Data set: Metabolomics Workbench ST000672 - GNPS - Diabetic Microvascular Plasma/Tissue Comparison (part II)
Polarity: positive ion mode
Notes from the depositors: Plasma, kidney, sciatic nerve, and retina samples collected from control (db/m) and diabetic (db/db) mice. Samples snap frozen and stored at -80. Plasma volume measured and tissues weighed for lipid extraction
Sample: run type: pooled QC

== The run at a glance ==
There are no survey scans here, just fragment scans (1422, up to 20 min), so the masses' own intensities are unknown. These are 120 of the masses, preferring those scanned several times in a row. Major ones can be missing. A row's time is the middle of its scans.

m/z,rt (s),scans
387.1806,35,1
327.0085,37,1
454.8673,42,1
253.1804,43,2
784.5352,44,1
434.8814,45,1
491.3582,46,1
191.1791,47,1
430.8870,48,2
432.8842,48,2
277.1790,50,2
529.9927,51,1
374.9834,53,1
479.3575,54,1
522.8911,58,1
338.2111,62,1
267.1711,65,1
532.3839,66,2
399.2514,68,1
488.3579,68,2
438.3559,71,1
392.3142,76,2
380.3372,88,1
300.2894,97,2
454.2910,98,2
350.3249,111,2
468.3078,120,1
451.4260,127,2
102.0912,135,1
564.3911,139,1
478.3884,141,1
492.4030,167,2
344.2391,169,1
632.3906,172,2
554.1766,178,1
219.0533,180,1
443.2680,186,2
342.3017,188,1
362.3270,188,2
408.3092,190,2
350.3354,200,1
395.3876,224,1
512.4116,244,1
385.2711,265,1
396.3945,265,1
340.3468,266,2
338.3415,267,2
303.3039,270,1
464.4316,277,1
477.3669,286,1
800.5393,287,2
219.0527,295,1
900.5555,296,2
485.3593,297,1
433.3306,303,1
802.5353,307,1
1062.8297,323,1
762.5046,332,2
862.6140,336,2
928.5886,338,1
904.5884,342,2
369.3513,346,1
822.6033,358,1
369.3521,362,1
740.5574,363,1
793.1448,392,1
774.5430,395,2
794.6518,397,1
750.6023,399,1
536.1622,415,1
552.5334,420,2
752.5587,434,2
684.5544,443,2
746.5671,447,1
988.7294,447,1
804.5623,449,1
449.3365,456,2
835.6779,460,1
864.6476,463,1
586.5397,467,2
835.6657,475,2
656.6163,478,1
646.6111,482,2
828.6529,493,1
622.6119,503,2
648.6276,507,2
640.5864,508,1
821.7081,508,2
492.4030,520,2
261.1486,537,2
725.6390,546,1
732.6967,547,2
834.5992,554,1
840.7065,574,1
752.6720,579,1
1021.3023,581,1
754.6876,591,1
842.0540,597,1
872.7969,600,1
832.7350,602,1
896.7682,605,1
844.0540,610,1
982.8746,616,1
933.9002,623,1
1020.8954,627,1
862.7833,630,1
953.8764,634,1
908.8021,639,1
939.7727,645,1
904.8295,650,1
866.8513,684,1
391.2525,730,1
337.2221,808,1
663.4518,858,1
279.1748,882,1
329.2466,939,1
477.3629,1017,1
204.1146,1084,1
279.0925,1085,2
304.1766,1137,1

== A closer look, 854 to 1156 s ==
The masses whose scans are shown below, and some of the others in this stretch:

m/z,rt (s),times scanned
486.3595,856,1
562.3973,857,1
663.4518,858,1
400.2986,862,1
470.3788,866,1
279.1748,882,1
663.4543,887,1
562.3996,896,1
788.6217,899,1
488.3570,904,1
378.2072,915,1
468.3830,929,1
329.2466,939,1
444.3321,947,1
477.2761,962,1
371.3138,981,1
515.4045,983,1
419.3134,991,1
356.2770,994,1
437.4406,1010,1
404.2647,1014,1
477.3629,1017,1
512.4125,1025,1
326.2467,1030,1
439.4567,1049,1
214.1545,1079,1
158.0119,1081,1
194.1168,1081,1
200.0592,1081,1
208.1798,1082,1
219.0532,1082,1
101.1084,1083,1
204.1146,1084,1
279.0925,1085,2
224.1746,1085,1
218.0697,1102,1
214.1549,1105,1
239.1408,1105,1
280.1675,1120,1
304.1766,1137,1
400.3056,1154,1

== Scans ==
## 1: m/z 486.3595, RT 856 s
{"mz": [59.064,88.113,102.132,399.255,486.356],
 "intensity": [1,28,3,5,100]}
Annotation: By mass alone: 88.113 C5H14N+. Formula candidates: C27H52NO4S+, score 0.23. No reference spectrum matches.

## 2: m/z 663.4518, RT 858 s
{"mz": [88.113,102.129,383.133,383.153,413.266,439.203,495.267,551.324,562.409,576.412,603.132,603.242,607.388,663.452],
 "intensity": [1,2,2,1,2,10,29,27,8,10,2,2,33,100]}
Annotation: Best ion formula, uncertain: C42H64O4P+. This spectrum alone may not be enough to confirm it. Estimated probability 0.67.
Structure candidates for C42H63O4P [M+H]+, most likely first:
  Tris(2,4-di-tert-butylphenyl)phosphate, CC(C)(C)c1ccc(OP(=O)(Oc2ccc(C(C)(C)C)cc2C(C)(C)C)Oc2ccc(C(C)(C)C)cc2C(C)(C)C)c(C(C)(C)C)c1 0.28
  not listed 0.72
Fragment ions:
  663.452 C42H64O4P+ precursor
  607.388 C38H56O4P+ (C4H8 lost)
  495.267 C30H40O4P+
  439.203 C26H32O4P+

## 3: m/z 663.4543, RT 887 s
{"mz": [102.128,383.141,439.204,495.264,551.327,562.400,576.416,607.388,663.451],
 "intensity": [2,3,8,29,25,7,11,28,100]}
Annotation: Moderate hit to Tris(2,4-di-tert-butylphenyl)phosphate, CC(C)(C)c1ccc(OP(=O)(Oc2ccc(C(C)(C)C)cc2C(C)(C)C)Oc2ccc(C(C)(C)C)cc2C(C)(C)C)c(C(C)(C)C)c1; C42H63O4P as [M+H]+. The formula is firmer than the structure. (Organic phosphoric acids and derivatives).
Fragment ions:
  663.451 C42H64O4P+ precursor
  607.388 C38H56O4P+ (C4H8 lost)
  551.327 C34H48O4P+
  495.264 C30H40O4P+
  439.204 C26H32O4P+
  383.141 C22H24O4P+

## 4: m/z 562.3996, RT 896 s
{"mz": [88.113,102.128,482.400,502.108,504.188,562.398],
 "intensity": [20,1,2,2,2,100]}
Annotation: By mass alone: 88.113 C5H14N+. Formula candidates: C33H57NO4P+, score 0.08. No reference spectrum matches.

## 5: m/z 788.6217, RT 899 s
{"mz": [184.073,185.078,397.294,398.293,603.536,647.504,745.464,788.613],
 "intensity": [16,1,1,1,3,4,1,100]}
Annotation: Probably PC 36:1, C44H86NO8P, as [M+H]+. Estimated probability 0.89.
Fragment ions:
  788.613 C44H87NO8P+ precursor
  647.504 C36H72O7P+
  603.536 C39H71O4+
  398.293 C22H40NO5+
  397.294 C23H41O5+
  184.073 C5H15NO4P+

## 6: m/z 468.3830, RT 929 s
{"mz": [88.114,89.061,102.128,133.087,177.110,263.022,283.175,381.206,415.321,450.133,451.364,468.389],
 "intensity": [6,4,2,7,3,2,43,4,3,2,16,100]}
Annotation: By mass alone: 133.087 C6H13O3+, 102.128 C6H16N+. Possible markers: 133.087 (polyethylene glycol unit). No formula scored well. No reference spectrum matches.

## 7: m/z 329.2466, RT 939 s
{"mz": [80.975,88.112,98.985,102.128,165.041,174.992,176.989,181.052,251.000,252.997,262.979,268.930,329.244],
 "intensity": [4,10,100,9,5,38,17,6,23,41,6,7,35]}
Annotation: By mass alone: 102.128 C6H16N+, 88.112 C5H14N+. No formula scored well. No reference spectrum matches.

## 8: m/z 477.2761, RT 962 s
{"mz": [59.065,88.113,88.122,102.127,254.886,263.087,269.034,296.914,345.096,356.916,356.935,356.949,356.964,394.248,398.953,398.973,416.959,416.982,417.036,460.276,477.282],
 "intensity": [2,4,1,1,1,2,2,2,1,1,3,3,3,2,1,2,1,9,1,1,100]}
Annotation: By mass alone: 102.127 C6H16N+, 88.113 C5H14N+. No formula scored well. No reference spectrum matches.

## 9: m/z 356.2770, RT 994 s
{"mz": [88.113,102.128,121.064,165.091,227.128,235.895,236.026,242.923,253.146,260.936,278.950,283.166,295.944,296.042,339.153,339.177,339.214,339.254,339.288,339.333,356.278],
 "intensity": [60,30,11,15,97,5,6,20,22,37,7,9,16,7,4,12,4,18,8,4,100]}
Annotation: Best ion formula, uncertain: C20H38NO4+. Estimated probability 0.78.
Fragment ions:
  356.278 C20H38NO4+ precursor
  339.254 C20H35O4+ (NH3 lost)
  227.128 C12H19O4+
  165.091 C10H13O2+
  102.128 C6H16N+
  88.113 C5H14N+

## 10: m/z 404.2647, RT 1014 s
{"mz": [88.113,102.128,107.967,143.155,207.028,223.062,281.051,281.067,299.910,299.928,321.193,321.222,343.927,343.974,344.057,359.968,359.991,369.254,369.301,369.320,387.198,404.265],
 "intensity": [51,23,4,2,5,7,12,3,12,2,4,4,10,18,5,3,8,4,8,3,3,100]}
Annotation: By mass alone: 102.128 C6H16N+, 88.113 C5H14N+. No formula scored well. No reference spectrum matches.

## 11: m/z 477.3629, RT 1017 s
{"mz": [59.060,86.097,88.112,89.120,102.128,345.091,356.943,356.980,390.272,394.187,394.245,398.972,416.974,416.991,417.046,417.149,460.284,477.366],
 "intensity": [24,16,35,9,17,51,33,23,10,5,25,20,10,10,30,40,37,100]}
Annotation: By mass alone: 102.128 C6H16N+, 88.112 C5H14N+, 86.097 C5H12N+, 59.060 C2H7N2+. Possible markers: 86.097 (leucine or isoleucine immonium). No formula scored well. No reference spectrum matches.

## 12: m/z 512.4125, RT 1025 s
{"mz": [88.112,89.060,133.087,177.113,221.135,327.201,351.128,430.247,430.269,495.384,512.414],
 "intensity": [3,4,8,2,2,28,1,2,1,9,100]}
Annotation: Ion C26H58NO8+, likely [M+NH4]+ of C26H54O8; structure open. Estimated probability 0.96. Likely class: Organooxygen compounds.
Structure candidates for C26H54O8 [M+NH4]+, most likely first:
  Dodecylheptaglycol, CCCCCCCCCCCCOCCOCCOCCOCCOCCOCCOCCO 0.14
  CCCCCCCCCCC(C)OCCOCCOCCOCCOCCOCCOCCO (in silico) 0.07
  CCCCCCCC(CCCC)OCCOCCOCCOCCOCCOCCOCCO 0.06
  not listed 0.73
Fragment ions:
  512.414 C26H58NO8+ precursor
  327.201 C14H31O8+
  177.113 C8H17O4+
  133.087 C6H13O3+
  89.060 C4H9O2+

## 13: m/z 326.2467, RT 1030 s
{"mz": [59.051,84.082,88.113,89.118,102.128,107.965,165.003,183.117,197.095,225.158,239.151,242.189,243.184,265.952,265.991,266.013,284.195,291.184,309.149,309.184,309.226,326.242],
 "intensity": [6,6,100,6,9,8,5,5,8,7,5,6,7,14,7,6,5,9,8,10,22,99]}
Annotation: By mass alone: 102.128 C6H16N+, 88.113 C5H14N+. Formula candidates: C22H32NO+, score 0.16. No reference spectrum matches.

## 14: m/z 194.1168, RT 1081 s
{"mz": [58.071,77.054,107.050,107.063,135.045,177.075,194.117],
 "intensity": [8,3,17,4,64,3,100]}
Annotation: The ion is C11H16NO2+. Estimated probability 0.99.
Fragment ions:
  194.117 C11H16NO2+ precursor
  135.045 C8H7O2+ (C3H9N lost)
  107.050 C7H7O+ (C4H9NO lost)

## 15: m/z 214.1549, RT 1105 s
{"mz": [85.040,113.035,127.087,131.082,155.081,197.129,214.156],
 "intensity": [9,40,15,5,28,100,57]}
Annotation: Best ion formula, uncertain: C10H20N3O2+. Estimated probability 0.74.
Fragment ions:
  214.156 C10H20N3O2+ precursor
  197.129 C10H17N2O2+ (NH3 lost)
  155.081 C7H11N2O2+ (C3H9N lost)
  131.082 C5H11N2O2+ (C5H9N lost)
  127.087 C6H11N2O+ (C4H9NO lost)
  113.035 C4H5N2O2+
  85.040 C3H5N2O+

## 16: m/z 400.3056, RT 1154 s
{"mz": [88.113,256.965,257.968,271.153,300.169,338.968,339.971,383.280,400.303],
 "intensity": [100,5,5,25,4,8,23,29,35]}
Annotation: Best ion formula, uncertain: C22H42NO5+. This spectrum alone may not be enough to confirm it.

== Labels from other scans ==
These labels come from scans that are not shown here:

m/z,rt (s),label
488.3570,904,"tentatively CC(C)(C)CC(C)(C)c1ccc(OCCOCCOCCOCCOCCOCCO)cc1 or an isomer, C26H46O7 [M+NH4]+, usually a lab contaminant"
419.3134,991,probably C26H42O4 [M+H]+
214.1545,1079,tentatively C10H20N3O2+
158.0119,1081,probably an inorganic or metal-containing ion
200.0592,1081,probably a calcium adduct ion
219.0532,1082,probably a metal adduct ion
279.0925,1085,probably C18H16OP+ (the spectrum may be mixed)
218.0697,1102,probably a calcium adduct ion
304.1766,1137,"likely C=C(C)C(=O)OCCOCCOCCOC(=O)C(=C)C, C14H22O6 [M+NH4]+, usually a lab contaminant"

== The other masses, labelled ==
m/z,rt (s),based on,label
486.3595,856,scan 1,unassigned
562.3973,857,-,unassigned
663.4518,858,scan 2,tentatively C42H64O4P+
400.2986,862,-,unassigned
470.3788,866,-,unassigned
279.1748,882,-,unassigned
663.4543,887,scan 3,"tentatively Tris(2,4-di-tert-butylphenyl)phosphate or an isomer, C42H63O4P [M+H]+, usually a lab contaminant"
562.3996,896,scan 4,unassigned
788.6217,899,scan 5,"likely PC 36:1, C44H86NO8P [M+H]+"
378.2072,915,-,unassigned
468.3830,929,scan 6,unassigned
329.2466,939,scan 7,unassigned
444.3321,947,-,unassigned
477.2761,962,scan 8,unassigned
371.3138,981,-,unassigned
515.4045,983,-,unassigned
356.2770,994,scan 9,tentatively C20H38NO4+
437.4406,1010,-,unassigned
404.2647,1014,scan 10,unassigned
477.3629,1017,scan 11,unassigned
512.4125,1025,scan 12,probably C26H54O8 [M+NH4]+
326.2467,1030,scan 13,unassigned
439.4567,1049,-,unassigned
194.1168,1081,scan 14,C11H16NO2+
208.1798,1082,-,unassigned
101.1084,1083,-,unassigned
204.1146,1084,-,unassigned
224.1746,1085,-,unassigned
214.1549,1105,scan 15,tentatively C10H20N3O2+
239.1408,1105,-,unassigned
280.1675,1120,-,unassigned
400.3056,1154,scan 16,tentatively C22H42NO5+